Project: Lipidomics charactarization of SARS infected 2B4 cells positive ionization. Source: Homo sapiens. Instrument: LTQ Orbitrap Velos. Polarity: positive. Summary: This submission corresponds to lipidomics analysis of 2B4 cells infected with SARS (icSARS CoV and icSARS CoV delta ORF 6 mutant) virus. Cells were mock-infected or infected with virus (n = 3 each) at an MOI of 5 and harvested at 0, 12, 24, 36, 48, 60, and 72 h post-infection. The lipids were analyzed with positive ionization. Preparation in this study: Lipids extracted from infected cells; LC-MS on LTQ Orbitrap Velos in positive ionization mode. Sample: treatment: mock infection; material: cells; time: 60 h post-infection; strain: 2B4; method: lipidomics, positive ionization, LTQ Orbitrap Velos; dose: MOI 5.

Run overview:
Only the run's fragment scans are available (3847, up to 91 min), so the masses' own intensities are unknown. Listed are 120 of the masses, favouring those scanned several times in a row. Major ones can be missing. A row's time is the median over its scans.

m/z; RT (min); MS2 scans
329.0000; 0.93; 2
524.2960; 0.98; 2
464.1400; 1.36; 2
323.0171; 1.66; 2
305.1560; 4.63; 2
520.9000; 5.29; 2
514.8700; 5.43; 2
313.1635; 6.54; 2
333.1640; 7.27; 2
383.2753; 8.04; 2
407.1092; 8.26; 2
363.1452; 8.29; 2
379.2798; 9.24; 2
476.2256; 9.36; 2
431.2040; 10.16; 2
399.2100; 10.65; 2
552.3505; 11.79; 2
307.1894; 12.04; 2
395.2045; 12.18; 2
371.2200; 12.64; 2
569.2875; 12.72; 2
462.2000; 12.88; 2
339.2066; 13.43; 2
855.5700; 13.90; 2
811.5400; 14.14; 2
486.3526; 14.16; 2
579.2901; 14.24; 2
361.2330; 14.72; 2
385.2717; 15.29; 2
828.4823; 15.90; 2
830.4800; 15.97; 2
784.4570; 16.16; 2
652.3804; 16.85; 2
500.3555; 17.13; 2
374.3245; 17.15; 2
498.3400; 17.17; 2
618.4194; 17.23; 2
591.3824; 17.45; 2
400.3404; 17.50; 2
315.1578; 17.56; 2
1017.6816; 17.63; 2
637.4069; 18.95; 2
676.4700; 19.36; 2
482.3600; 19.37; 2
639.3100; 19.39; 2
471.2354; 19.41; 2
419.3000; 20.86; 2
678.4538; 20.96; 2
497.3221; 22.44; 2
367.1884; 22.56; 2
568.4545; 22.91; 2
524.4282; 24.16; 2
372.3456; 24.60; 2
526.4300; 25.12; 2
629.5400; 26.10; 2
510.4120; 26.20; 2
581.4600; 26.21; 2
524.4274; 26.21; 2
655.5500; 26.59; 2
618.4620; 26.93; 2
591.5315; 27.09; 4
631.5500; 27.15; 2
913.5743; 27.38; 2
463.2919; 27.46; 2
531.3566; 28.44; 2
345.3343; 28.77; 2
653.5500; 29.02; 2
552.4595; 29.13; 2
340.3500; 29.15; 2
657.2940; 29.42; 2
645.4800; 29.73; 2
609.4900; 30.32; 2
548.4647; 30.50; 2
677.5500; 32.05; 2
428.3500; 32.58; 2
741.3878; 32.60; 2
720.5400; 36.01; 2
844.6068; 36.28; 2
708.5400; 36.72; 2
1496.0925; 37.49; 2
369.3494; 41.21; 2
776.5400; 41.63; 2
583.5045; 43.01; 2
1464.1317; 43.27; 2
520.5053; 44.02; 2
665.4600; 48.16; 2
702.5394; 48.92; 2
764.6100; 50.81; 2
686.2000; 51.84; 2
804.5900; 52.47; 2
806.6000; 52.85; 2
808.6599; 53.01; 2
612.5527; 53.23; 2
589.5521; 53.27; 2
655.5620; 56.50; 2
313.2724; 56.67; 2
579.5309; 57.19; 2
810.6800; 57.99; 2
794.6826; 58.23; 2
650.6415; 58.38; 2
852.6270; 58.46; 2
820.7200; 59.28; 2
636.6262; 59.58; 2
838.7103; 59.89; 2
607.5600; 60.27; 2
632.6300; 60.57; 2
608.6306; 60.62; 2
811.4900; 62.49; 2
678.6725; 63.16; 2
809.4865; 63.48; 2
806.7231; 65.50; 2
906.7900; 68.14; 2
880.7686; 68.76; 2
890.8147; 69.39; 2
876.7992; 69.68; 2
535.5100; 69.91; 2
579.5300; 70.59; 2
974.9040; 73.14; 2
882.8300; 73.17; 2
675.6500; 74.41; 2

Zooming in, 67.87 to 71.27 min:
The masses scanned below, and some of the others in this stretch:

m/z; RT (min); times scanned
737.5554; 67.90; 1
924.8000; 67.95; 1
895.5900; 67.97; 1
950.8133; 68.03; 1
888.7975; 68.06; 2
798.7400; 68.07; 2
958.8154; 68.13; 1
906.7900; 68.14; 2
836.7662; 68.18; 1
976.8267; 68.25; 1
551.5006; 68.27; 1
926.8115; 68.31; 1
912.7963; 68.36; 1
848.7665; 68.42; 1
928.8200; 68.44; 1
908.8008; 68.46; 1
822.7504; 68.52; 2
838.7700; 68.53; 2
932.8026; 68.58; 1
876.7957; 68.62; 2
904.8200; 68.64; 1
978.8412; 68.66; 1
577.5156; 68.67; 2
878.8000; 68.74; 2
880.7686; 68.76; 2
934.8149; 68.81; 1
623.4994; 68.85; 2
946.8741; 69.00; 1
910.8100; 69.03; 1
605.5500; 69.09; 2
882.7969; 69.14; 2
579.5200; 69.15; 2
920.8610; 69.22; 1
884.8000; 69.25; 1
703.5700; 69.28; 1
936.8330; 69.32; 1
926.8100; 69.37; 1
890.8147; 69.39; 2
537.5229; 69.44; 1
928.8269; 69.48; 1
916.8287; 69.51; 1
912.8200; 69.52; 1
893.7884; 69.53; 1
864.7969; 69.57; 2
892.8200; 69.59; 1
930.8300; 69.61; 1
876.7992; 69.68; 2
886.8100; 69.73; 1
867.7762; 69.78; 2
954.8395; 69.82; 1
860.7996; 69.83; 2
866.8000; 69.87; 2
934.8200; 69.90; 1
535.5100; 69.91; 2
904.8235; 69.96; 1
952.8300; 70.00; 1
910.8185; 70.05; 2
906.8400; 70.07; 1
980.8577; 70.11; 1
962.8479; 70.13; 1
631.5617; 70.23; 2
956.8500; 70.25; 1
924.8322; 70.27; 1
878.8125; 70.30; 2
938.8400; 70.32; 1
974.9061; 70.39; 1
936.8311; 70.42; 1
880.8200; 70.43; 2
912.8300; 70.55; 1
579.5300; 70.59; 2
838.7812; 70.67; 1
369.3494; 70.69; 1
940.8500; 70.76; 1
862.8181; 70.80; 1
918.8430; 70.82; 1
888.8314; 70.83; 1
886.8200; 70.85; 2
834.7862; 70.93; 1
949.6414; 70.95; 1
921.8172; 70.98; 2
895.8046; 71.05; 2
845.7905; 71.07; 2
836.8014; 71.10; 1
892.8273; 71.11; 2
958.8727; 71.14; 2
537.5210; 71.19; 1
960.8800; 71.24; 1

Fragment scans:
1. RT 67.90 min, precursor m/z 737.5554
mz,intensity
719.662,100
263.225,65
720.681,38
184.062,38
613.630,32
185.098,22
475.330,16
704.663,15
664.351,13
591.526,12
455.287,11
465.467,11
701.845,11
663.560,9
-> Best ion formula, uncertain: C42H78N2O6P+. This scan alone may not settle the call.

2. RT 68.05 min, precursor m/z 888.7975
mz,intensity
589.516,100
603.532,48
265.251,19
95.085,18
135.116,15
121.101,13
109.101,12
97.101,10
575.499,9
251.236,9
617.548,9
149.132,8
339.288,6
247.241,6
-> [M+NH4]+ of TG 53:3, C56H102O6 (rule-based lipid annotation). Sum composition; the individual chains are not resolved.

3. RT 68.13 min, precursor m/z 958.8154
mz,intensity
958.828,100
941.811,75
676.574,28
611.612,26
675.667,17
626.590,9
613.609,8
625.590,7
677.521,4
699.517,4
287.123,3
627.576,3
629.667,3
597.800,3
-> Tentatively the lipid PC 48:0 (C56H113NO8P, [M]+).

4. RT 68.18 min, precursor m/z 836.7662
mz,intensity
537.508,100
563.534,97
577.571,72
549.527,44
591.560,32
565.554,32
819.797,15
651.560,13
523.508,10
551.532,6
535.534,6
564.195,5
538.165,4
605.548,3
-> Best ion formula, uncertain: C52H102NO6+.

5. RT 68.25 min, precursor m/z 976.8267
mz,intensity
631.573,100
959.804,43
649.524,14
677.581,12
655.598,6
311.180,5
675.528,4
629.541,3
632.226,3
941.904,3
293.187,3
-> Composition C63H110NO6+; not identified further.

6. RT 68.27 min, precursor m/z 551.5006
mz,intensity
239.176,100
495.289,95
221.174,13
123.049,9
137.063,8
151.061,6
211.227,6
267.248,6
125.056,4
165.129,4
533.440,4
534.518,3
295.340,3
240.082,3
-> Composition C35H67O4+; not identified further. This scan alone may not settle the call.

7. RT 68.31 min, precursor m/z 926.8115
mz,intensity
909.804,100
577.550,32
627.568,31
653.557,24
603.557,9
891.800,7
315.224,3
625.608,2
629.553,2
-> Best ion formula, uncertain: C59H108NO6+. Some main peaks are unassigned, so the spectrum may be mixed.

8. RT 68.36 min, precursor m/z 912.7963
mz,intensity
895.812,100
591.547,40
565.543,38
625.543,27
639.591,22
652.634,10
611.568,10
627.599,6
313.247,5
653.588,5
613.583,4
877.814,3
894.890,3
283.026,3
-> Best ion formula, uncertain: C58H106NO6+. Class: Glycerolipids.

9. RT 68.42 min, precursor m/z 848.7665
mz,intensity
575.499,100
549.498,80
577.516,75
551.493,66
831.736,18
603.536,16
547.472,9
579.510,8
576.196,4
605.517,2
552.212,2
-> Assigned ions: 577.516 C37H69O4+, 575.499 C37H67O4+, 547.472 C35H63O4+. Level 3: TG 50:2 | C53H98O6 | [M+NH4]+. Sum composition; the individual chains are not resolved.

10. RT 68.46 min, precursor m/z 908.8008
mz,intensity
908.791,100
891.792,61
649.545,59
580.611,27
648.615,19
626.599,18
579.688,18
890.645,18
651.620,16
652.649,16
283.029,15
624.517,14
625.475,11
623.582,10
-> Best ion formula, uncertain: C59H106NO5+. This scan alone may not settle the call.

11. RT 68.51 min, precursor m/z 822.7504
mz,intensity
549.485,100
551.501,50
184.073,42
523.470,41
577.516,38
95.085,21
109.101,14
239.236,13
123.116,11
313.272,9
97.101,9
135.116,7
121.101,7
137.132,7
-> Peaks explained: 577.516 C37H69O4+, 551.501 C35H67O4+, 549.485 C35H65O4+, 523.470 C33H63O4+, 109.101 C8H13+, 95.085 C7H11+. Level 3: TG 48:1 | C51H96O6 | [M+NH4]+. Sum composition; the individual chains are not resolved.

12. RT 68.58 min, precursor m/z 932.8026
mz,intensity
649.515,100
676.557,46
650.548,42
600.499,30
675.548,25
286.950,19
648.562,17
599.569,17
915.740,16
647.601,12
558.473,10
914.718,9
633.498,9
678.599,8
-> Peaks explained: 678.599 C42H80NO5+, 650.548 C43H72NO3+, 649.515 C43H69O4+. Best ion formula, uncertain: C61H106NO5+.

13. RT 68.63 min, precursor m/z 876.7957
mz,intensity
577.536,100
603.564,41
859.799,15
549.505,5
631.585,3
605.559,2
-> Best ion formula, uncertain: C55H106NO6+. This scan alone may not settle the call.

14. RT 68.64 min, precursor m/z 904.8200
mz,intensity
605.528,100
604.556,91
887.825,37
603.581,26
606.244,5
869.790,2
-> Best ion formula, uncertain: C57H108NO6+. The selected precursor is its M+2 isotope peak.

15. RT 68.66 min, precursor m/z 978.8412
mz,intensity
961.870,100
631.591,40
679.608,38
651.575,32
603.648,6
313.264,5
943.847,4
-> Best ion formula, uncertain: C63H112NO6+.

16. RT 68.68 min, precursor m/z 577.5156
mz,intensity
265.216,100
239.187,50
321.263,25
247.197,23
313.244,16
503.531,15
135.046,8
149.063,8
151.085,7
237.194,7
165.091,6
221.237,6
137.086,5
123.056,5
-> Fragments: 265.216 C17H29O2+, 165.091 C10H13O2+. Best ion formula, uncertain: C37H69O4+.

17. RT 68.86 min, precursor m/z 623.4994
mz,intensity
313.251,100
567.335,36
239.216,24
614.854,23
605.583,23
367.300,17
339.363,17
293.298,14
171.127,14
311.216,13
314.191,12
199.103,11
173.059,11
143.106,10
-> Assigned product ions: 313.251 C22H33O+, 173.059 C11H9O2+, 143.106 C8H15O2+. Best ion formula, uncertain: C41H67O4+.

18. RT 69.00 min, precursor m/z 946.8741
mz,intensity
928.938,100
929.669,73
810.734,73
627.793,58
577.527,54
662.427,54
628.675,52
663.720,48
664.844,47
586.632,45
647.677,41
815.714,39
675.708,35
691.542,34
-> Best ion formula, uncertain: C60H116NO6+.

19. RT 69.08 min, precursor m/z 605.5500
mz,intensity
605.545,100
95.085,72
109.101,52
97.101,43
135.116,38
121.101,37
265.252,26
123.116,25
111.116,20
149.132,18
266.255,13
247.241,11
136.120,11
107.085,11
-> Assigned ions: 135.116 C10H15+, 109.101 C8H13+, 97.101 C7H13+, 95.085 C7H11+. Composition C39H73O4+; not identified further.

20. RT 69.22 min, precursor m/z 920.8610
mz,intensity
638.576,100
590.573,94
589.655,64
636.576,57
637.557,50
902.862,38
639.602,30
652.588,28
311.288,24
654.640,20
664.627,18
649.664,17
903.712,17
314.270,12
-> Best ion formula, uncertain: C58H114NO6+.

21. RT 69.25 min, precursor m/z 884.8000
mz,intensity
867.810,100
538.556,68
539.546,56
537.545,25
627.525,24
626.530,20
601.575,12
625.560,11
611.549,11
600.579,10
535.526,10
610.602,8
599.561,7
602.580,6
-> Best ion formula, uncertain: C57H106NO5+. This ion alone may not settle the call.

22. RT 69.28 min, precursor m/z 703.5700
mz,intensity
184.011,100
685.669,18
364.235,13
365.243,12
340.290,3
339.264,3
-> Tentative formulas, best first: C39H80N2O6P+ 0.23.

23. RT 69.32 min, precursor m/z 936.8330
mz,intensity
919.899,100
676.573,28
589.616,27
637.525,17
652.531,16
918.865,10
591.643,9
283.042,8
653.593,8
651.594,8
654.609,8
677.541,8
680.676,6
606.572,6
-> Best ion formula, uncertain: C61H110NO5+. This ion alone may not settle the call. Some main peaks are unassigned, so the spectrum may be mixed.

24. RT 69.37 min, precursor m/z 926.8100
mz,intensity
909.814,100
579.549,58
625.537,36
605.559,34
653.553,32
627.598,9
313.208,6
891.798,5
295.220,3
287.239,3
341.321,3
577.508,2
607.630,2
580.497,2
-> Fragments: 625.537 C38H73O6+, 579.549 C41H71O+. Best ion formula, uncertain: C59H108NO6+. Class: Glycerolipids.

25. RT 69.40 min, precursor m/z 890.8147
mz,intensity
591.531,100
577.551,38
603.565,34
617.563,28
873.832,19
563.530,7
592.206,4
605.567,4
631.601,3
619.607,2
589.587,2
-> C56H108NO6+; most likely C56H104O6 as [M+NH4]+. No structure assigned.

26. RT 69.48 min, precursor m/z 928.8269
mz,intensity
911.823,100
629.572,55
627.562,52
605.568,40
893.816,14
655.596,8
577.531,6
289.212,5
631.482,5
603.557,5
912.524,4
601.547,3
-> Best ion formula, uncertain: C59H110NO6+.

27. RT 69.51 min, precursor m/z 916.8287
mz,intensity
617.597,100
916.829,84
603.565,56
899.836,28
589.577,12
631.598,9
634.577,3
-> Best ion formula, uncertain: C58H110NO6+.

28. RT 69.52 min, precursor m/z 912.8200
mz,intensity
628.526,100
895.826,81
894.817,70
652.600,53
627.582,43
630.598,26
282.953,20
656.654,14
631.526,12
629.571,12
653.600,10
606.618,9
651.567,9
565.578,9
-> Best ion formula, uncertain: C55H110NO8+.

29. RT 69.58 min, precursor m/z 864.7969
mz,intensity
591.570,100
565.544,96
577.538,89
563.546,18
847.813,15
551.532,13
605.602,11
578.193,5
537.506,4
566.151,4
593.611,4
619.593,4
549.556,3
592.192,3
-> Best ion formula, uncertain: C54H106NO6+.

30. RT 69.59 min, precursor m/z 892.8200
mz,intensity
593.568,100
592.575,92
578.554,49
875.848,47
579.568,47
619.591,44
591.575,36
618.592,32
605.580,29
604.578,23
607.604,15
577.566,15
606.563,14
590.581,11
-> Best ion formula, uncertain: C56H108NO6+. The selected precursor is its M+2 isotope peak.

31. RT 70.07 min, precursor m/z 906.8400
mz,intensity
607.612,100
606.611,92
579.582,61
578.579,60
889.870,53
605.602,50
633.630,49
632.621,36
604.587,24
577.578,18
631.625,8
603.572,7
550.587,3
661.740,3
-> Best ion formula, uncertain: C57H110NO6+. The selected precursor is its M+2 isotope peak.

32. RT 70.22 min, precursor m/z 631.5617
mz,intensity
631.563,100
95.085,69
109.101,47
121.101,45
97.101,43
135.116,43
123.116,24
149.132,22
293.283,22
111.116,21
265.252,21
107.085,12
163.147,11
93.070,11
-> Best ion formula, uncertain: C41H75O4+.

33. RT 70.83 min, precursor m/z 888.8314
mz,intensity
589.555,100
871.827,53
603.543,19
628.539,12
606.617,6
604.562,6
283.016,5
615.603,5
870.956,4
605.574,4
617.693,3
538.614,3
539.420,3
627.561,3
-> Fragment formulas: 606.617 C40H80NO2+, 604.562 C39H74NO3+, 589.555 C39H73O3+. Composition C57H110NO5+; not identified further.

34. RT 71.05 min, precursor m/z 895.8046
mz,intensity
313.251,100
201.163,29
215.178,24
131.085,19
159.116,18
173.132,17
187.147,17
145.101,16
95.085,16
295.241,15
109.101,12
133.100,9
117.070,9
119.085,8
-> C59H107O5+; most likely C59H106O5 as [M+H]+. No structure assigned.

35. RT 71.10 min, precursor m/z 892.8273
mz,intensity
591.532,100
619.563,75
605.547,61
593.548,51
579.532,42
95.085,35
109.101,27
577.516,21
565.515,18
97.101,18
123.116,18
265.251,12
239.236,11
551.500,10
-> Peaks explained: 619.563 C40H75O4+, 605.547 C39H73O4+, 593.548 C38H73O4+, 591.532 C38H71O4+, 579.532 C37H71O4+, 95.085 C7H11+. triacylglycerol; TG 53:1; C56H106O6; [M+NH4]+.

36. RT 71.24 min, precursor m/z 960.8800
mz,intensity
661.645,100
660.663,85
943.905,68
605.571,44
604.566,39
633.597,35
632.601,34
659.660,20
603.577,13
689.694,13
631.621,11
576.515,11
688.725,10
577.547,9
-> Best ion formula, uncertain: C61H116NO6+. The selected precursor is its M+2 isotope peak.

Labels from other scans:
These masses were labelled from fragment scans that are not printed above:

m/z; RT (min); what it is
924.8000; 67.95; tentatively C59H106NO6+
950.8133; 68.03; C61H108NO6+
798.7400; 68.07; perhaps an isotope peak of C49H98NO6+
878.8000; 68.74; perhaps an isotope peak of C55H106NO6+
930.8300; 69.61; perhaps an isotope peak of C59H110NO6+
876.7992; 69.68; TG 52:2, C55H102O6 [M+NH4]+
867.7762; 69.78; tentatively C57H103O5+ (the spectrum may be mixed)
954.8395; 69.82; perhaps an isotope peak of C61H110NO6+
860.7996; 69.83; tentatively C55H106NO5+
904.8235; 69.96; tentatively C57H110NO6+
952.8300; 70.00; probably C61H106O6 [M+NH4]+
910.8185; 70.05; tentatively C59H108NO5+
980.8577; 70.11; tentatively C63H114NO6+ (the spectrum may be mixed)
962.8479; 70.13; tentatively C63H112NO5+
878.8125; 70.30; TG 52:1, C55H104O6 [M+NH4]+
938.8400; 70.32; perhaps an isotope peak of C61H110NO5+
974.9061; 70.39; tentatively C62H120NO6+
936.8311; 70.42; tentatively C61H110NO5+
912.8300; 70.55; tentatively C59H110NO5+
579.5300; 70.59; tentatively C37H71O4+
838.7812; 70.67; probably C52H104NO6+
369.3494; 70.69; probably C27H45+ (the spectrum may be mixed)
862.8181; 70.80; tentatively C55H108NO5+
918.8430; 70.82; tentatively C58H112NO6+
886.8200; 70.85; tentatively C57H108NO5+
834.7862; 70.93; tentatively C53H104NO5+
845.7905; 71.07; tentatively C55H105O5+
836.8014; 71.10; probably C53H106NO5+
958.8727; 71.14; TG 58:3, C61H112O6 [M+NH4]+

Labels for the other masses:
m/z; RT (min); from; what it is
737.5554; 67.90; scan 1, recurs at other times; tentatively C42H78N2O6P+ (perhaps background, or a peak's tail)
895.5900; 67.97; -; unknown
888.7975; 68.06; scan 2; TG 53:3, C56H102O6 [M+NH4]+
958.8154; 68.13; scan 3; tentatively PC 48:0, C56H113NO8P [M]+
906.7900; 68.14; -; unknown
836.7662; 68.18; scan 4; tentatively C52H102NO6+
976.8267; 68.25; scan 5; C63H110NO6+
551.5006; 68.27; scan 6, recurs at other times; probably C35H67O4+ (perhaps background, or a peak's tail)
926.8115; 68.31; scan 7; tentatively C59H108NO6+ (the spectrum may be mixed)
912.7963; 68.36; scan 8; tentatively C58H106NO6+
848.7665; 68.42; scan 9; TG 50:2, C53H98O6 [M+NH4]+
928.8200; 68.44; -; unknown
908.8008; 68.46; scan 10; tentatively C59H106NO5+
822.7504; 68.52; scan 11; TG 48:1, C51H96O6 [M+NH4]+
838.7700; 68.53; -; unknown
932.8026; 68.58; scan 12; tentatively C61H106NO5+
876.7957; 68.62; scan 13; tentatively C55H106NO6+
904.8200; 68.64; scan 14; perhaps an isotope peak of C57H108NO6+
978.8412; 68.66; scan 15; tentatively C63H112NO6+
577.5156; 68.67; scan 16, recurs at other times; tentatively C37H69O4+ (perhaps background, or a peak's tail)
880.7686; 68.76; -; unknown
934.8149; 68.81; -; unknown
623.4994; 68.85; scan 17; tentatively C41H67O4+
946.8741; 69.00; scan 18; tentatively C60H116NO6+
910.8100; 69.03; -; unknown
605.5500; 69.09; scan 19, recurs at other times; C39H73O4+ (perhaps background, or a peak's tail)
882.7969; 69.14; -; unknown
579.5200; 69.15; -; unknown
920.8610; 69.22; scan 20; tentatively C58H114NO6+
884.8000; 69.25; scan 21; tentatively C57H106NO5+
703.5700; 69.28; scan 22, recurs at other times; unknown (perhaps background, or a peak's tail)
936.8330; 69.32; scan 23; tentatively C61H110NO5+ (the spectrum may be mixed)
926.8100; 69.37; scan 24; tentatively C59H108NO6+
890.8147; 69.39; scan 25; probably C56H104O6 [M+NH4]+
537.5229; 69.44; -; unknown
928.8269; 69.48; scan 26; tentatively C59H110NO6+
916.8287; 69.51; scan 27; tentatively C58H110NO6+
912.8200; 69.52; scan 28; tentatively C55H110NO8+
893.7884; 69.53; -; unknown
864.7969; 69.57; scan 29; tentatively C54H106NO6+
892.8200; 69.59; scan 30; perhaps an isotope peak of C56H108NO6+
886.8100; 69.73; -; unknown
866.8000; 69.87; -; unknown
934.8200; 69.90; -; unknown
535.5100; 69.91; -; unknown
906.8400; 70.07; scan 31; perhaps an isotope peak of C57H110NO6+
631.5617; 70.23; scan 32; tentatively C41H75O4+
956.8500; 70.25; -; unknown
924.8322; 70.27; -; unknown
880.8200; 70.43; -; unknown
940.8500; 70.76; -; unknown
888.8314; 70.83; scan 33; C57H110NO5+
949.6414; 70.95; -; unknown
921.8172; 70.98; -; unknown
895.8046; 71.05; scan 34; probably C59H106O5 [M+H]+
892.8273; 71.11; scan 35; TG 53:1, C56H106O6 [M+NH4]+
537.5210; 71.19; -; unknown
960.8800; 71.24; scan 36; perhaps an isotope peak of C61H116NO6+